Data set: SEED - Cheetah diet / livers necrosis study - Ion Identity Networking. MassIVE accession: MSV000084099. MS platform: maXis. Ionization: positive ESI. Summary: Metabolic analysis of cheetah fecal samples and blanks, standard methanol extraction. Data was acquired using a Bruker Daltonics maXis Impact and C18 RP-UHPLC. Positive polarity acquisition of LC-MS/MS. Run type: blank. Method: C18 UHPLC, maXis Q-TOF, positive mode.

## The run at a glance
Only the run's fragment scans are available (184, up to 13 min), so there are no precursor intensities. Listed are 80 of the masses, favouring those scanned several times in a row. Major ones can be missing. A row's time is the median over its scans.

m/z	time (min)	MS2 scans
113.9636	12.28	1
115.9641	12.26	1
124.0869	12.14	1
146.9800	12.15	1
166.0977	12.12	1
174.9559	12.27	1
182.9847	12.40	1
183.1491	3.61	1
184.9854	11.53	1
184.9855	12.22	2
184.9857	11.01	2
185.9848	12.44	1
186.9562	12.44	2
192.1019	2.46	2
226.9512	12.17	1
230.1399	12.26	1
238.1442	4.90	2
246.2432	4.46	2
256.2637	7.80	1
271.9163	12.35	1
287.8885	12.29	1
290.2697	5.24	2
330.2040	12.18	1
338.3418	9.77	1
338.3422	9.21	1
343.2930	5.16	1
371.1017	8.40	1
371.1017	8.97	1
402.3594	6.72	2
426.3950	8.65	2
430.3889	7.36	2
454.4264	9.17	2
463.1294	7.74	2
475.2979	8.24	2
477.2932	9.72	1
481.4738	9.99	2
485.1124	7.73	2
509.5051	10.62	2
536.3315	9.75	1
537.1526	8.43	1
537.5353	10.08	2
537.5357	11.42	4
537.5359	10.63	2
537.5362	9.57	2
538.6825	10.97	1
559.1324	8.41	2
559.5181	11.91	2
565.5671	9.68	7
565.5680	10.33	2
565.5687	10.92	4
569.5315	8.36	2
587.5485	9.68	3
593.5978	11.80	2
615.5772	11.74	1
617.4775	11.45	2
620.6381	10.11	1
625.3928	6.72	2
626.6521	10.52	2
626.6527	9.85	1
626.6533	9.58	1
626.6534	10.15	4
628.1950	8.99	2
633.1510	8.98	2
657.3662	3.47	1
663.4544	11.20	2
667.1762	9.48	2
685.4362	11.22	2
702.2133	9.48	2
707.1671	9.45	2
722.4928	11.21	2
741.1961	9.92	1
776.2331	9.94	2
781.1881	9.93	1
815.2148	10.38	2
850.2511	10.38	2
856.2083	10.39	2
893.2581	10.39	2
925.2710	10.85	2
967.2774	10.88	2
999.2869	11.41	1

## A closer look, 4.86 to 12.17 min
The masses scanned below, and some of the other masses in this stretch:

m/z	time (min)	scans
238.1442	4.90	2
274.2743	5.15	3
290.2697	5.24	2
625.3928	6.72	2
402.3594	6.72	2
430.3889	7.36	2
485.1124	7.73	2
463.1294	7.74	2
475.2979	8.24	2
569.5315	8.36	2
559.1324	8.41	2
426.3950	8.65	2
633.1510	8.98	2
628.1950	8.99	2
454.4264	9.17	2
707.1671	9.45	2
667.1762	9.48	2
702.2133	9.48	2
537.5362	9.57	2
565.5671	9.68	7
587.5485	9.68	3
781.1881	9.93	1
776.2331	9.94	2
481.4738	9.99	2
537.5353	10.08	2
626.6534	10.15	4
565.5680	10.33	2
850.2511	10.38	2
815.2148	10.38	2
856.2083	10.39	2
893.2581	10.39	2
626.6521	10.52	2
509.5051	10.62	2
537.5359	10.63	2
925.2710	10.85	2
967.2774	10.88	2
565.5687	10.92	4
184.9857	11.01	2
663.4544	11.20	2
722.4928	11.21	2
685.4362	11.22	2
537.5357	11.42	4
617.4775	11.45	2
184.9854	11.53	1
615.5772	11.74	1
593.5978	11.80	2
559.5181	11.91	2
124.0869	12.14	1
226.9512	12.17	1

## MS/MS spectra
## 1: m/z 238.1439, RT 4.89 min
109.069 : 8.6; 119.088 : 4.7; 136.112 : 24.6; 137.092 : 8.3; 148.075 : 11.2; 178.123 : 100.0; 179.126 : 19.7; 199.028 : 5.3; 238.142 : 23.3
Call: C13H20NO3+; most likely C13H19NO3 as [M+H]+. No structure assigned.
Assigned peaks:
- 136.112 C9H14N+ (C4H6O3 lost)
- 148.075 C9H10NO+ (C4H10O2 lost)
- 178.123 C11H16NO+ (C2H4O2 lost)
- 238.142 precursor

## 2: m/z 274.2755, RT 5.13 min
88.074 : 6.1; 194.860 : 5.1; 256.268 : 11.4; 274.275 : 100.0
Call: Tentative composition C16H36NO2+. This scan alone may not settle the call.

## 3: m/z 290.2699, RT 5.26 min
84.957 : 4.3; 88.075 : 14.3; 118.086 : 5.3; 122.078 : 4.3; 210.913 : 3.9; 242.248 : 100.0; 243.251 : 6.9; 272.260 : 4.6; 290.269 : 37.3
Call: C16H36NO3+; most likely C16H35NO3 as [M+H]+. No structure assigned.
Assigned peaks:
- 88.075 C4H10NO+
- 118.086 C5H12NO2+ (C11H24O lost)
- 242.248 C15H32NO+ (CH4O2 lost)
- 272.260 C16H34NO2+ (H2O lost)
- 290.269 precursor
Chance of each structure for C16H35NO3 [M+H]+:
- N,N-bis(2-hydroxyethyl)dodecan-1-amine oxide, CCCCCCCCCCCC[N+]([O-])(CCO)CCO 0.46
- not listed 0.54

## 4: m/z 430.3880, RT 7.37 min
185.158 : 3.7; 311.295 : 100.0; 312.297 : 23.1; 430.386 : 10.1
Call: Tentative composition C25H52NO4+.
Assigned peaks:
- 311.295 C20H39O2+ (C5H13NO2 lost)
- 430.386 precursor

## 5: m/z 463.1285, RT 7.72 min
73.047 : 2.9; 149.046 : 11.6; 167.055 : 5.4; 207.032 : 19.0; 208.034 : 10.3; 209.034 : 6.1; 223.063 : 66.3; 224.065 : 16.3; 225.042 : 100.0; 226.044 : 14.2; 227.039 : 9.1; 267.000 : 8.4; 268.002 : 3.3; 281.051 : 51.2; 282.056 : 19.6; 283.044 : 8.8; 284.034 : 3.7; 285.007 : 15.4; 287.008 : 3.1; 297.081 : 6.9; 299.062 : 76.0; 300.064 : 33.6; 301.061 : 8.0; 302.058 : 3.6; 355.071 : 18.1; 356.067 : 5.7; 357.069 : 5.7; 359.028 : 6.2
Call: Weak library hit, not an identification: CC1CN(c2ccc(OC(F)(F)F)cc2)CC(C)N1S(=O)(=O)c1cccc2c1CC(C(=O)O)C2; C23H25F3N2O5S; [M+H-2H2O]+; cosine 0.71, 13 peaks.

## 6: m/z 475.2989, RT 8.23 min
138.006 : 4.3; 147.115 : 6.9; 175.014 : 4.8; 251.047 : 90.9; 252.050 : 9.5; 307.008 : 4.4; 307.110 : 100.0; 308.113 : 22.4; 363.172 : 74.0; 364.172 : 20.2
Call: C28H44O4P+; most likely C28H43O4P as [M+H]+. No structure assigned. Likely class: Organic phosphoric acids and derivatives.
Assigned peaks:
- 251.047 C12H12O4P+
- 307.110 C16H20O4P+ (C12H24 lost)
- 363.172 C20H28O4P+ (C8H16 lost)

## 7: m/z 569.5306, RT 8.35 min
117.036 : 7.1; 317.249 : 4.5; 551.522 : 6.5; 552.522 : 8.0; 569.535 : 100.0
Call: Reads as inorganic or metal-containing ion. This scan alone may not settle the call.

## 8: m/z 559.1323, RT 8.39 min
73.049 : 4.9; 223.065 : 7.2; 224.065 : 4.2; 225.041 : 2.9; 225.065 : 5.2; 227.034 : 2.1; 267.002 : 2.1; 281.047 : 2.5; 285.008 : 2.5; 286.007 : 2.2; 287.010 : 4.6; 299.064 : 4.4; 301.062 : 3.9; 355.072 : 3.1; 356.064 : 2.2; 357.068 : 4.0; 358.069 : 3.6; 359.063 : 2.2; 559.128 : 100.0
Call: Reads as siloxane background ion. This scan alone may not settle the call.

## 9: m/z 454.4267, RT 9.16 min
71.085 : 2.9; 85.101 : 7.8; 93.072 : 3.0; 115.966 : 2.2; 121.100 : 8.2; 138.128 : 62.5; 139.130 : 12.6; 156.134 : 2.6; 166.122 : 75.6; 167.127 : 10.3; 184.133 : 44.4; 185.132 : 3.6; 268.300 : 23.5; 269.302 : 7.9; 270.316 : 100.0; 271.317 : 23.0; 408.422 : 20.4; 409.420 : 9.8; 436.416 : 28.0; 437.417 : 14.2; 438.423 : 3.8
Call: [M+H]+ of C28H55NO3; a weak lead is 10-(octadecylamino)-10-oxodecanoic acid, CCCCCCCCCCCCCCCCCCNC(=O)CCCCCCCCC(=O)O or something close to it.
Assigned peaks:
- 85.101 C6H13+
- 138.128 C9H16N+
- 166.122 C10H16NO+
- 184.133 C10H18NO2+
- 268.300 C18H38N+ (C10H18O3 lost)
- 270.316 C18H40N+ (C10H16O3 lost)
- 408.422 C27H54NO+ (CH2O2 lost)
- 436.416 C28H54NO2+ (H2O lost)

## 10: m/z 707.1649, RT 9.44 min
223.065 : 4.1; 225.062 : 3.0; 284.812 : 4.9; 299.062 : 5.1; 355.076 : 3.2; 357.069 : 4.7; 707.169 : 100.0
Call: Reads as siloxane background ion.

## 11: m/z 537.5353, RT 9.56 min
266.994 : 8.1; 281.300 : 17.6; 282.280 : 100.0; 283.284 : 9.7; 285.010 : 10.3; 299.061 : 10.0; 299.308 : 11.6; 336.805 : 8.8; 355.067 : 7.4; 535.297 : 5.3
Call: [M+H]+ of C34H68N2O2; a weak lead is N-[2-(hexadecanoylamino)ethyl]hexadecanamide, CCCCCCCCCCCCCCCC(=O)NCCNC(=O)CCCCCCCCCCCCCCC or something close to it. This scan alone may not settle the call.
Assigned peaks:
- 282.280 C18H36NO+

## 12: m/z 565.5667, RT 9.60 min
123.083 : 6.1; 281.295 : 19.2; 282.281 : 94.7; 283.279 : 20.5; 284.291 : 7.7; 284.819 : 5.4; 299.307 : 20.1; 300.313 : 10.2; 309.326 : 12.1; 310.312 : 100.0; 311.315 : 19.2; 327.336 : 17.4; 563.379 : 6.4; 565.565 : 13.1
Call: [M+H]+ of C36H72N2O2; probably N-[2-(hexadecanoylamino)ethyl]octadecanamide, CCCCCCCCCCCCCCCCCC(=O)NCCNC(=O)CCCCCCCCCCCCCCC or a near isomer.
Assigned peaks:
- 281.295 C18H37N2+
- 299.307 C18H39N2O+
- 309.326 C20H41N2+
- 310.312 C20H40NO+
- 327.336 C20H43N2O+
- 565.565 precursor

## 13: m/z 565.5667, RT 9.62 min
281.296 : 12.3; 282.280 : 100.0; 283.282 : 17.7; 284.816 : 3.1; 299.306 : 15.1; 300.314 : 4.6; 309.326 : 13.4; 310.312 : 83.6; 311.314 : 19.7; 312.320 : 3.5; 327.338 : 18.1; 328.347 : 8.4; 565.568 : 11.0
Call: [M+H]+ of C36H72N2O2; probably N-[2-(hexadecanoylamino)ethyl]octadecanamide, CCCCCCCCCCCCCCCCCC(=O)NCCNC(=O)CCCCCCCCCCCCCCC or a near isomer.
Assigned peaks:
- 281.296 C18H37N2+
- 282.280 C18H36NO+
- 299.306 C18H39N2O+
- 309.326 C20H41N2+
- 310.312 C20H40NO+
- 327.338 C20H43N2O+
- 565.568 precursor

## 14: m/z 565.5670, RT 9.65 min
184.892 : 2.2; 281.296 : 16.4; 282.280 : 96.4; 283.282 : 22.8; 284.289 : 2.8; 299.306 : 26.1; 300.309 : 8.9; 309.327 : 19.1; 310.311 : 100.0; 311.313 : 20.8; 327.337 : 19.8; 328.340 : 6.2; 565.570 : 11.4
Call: [M+H]+ of C36H72N2O2; probably N-[2-(hexadecanoylamino)ethyl]octadecanamide, CCCCCCCCCCCCCCCCCC(=O)NCCNC(=O)CCCCCCCCCCCCCCC or a near isomer.
Assigned peaks:
- 281.296 C18H37N2+
- 282.280 C18H36NO+
- 299.306 C18H39N2O+
- 309.327 C20H41N2+
- 310.311 C20H40NO+
- 327.337 C20H43N2O+
- 565.570 precursor

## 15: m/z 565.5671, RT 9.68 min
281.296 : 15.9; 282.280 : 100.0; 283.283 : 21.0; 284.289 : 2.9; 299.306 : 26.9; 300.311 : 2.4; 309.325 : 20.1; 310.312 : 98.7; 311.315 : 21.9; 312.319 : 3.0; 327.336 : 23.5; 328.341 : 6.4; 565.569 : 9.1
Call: Tentative composition C36H73N2O2+. This spectrum alone may not be enough to confirm it.
Assigned peaks:
- 281.296 C18H37N2+
- 282.280 C18H36NO+
- 299.306 C18H39N2O+
- 310.312 C20H40NO+
- 565.569 precursor
Chance of each structure for C36H72N2O2 [M+H]+:
- N-[2-(hexadecanoylamino)ethyl]octadecanamide, CCCCCCCCCCCCCCCCCC(=O)NCCNC(=O)CCCCCCCCCCCCCCC 0.11
- CCCCCCCCCCCCCCCC(=O)NCCN(CC)C(=O)CCCCCCCCCCCCCCC (in silico) 0.05
- not listed 0.84

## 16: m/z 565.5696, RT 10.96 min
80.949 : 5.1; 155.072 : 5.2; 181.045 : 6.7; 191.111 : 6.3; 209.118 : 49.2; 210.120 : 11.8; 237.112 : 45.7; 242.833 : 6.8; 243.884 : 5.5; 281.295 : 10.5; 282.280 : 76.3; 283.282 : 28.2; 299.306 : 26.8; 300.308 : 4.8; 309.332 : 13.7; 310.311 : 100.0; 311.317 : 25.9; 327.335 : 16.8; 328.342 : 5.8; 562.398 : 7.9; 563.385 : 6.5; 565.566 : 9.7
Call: [M+H]+ of C36H72N2O2; probably N-[2-(hexadecanoylamino)ethyl]octadecanamide, CCCCCCCCCCCCCCCCCC(=O)NCCNC(=O)CCCCCCCCCCCCCCC or a near isomer.
Assigned peaks:
- 281.295 C18H37N2+
- 282.280 C18H36NO+
- 299.306 C18H39N2O+
- 310.311 C20H40NO+
- 565.566 precursor

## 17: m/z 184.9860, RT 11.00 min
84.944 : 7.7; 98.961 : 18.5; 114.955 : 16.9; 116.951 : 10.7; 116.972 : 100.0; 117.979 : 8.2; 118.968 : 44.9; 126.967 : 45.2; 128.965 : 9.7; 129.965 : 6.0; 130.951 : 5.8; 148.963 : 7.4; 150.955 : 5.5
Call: Reads as inorganic or metal-containing ion.

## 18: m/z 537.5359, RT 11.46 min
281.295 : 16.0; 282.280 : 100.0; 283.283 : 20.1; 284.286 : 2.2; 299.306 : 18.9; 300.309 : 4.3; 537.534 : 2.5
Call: [M+H]+ of C34H68N2O2; a weak lead is N-[2-(hexadecanoylamino)ethyl]hexadecanamide, CCCCCCCCCCCCCCCC(=O)NCCNC(=O)CCCCCCCCCCCCCCC or something close to it.
Assigned peaks:
- 281.295 C18H37N2+
- 282.280 C18H36NO+
- 299.306 C18H39N2O+
- 537.534 precursor

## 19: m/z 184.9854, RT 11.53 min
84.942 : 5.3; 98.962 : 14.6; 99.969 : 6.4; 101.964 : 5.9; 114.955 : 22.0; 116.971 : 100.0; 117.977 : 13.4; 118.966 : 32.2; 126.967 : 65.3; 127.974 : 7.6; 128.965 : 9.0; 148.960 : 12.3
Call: Reads as inorganic or metal-containing ion.

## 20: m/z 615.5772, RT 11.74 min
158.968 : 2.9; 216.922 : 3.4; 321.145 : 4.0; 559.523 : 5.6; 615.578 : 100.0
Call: Reads as inorganic or metal-containing ion. This scan alone may not settle the call.

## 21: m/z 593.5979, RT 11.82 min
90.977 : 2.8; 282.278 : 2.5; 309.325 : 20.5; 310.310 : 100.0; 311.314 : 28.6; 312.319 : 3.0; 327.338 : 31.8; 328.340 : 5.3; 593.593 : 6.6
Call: Tentative composition C38H77N2O2+. This spectrum alone may not be enough to confirm it.
Assigned peaks:
- 310.310 C20H40NO+
- 327.338 C20H43N2O+
- 593.593 precursor
Chance of each structure for C38H76N2O2 [M+H]+:
- CCCCCCCCCCCCCCCCCC(=O)NCCNC(=O)CCCCCCCCCCCCCCCCC 0.52
- N-(2-aminoethyl)-N-octadecanoyloctadecanamide, CCCCCCCCCCCCCCCCCC(=O)N(CCN)C(=O)CCCCCCCCCCCCCCCCC 0.03
- not listed 0.45

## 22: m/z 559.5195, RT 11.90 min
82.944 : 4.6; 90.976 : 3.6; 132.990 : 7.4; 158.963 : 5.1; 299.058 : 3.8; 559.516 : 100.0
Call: Reads as inorganic or metal-containing ion. This scan alone may not settle the call.

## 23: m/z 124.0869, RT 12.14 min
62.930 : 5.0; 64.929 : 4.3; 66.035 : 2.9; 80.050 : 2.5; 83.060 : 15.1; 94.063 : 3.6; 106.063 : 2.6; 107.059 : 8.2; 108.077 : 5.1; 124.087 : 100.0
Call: The ion is C6H10N3+.

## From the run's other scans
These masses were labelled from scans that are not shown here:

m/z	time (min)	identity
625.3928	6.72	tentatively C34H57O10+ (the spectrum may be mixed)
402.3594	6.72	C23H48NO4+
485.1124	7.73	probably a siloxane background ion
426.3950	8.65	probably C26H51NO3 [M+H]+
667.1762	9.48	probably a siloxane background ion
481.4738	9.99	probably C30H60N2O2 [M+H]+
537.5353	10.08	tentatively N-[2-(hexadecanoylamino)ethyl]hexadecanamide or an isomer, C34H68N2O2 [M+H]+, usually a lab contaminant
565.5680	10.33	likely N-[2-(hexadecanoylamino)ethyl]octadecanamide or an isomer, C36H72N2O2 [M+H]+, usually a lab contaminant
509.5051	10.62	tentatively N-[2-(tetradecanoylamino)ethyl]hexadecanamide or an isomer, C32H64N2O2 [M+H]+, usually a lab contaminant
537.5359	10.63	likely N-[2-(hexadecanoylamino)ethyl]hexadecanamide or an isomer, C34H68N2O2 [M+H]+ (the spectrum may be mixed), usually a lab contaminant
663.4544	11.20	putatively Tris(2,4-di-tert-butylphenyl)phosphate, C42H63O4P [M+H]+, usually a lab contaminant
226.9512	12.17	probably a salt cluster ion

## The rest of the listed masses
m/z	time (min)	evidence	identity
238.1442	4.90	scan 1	probably C13H19NO3 [M+H]+
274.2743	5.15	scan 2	tentatively C16H36NO2+
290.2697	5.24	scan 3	probably C16H35NO3 [M+H]+
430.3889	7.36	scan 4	tentatively C25H52NO4+
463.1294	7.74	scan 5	unlabelled
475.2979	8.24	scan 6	probably C28H43O4P [M+H]+
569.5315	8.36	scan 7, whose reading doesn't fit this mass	unlabelled
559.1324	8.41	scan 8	probably a siloxane background ion
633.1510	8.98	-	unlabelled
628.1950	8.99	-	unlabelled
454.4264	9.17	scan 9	tentatively 10-(octadecylamino)-10-oxodecanoic acid or an isomer, C28H55NO3 [M+H]+, usually a lab contaminant
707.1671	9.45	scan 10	probably a siloxane background ion
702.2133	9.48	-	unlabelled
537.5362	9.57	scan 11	tentatively N-[2-(hexadecanoylamino)ethyl]hexadecanamide or an isomer, C34H68N2O2 [M+H]+, usually a lab contaminant
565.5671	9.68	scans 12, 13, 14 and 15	likely N-[2-(hexadecanoylamino)ethyl]octadecanamide or an isomer, C36H72N2O2 [M+H]+, usually a lab contaminant
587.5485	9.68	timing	probably [M+Na]+ of the molecule that gives 565.5671 (likely N-[2-(hexadecanoylamino)ethyl]octadecanamide or an isomer), usually a lab contaminant
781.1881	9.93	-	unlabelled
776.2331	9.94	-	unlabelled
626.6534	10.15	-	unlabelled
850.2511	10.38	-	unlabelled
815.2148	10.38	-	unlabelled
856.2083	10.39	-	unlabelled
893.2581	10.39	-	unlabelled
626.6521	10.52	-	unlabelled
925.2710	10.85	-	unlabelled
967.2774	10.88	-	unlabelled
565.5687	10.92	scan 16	likely N-[2-(hexadecanoylamino)ethyl]octadecanamide or an isomer, C36H72N2O2 [M+H]+, usually a lab contaminant
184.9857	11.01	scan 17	probably an inorganic or metal-containing ion
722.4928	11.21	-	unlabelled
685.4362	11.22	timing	probably [M+Na]+ of the molecule that gives 663.4544 (putatively Tris(2,4-di-tert-butylphenyl)phosphate), usually a lab contaminant
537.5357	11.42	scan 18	tentatively N-[2-(hexadecanoylamino)ethyl]hexadecanamide or an isomer, C34H68N2O2 [M+H]+, usually a lab contaminant
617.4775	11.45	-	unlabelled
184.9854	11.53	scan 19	probably an inorganic or metal-containing ion
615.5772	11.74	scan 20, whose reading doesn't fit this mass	unlabelled
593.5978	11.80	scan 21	tentatively C38H77N2O2+
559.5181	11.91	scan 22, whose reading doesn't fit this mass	unlabelled
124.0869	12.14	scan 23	probably C6H10N3+

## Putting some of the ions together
- At 9.68 min, 2 masses probably come from one molecule, likely N-[2-(hexadecanoylamino)ethyl]octadecanamide or an isomer (C36H72N2O2), usually a lab contaminant: 565.5671 [M+H]+ and 587.5485 [M+Na]+.
- At 11.20 min, 2 masses probably come from one molecule, putatively Tris(2,4-di-tert-butylphenyl)phosphate (C42H63O4P), usually a lab contaminant: 663.4544 [M+H]+ and 685.4362 [M+Na]+.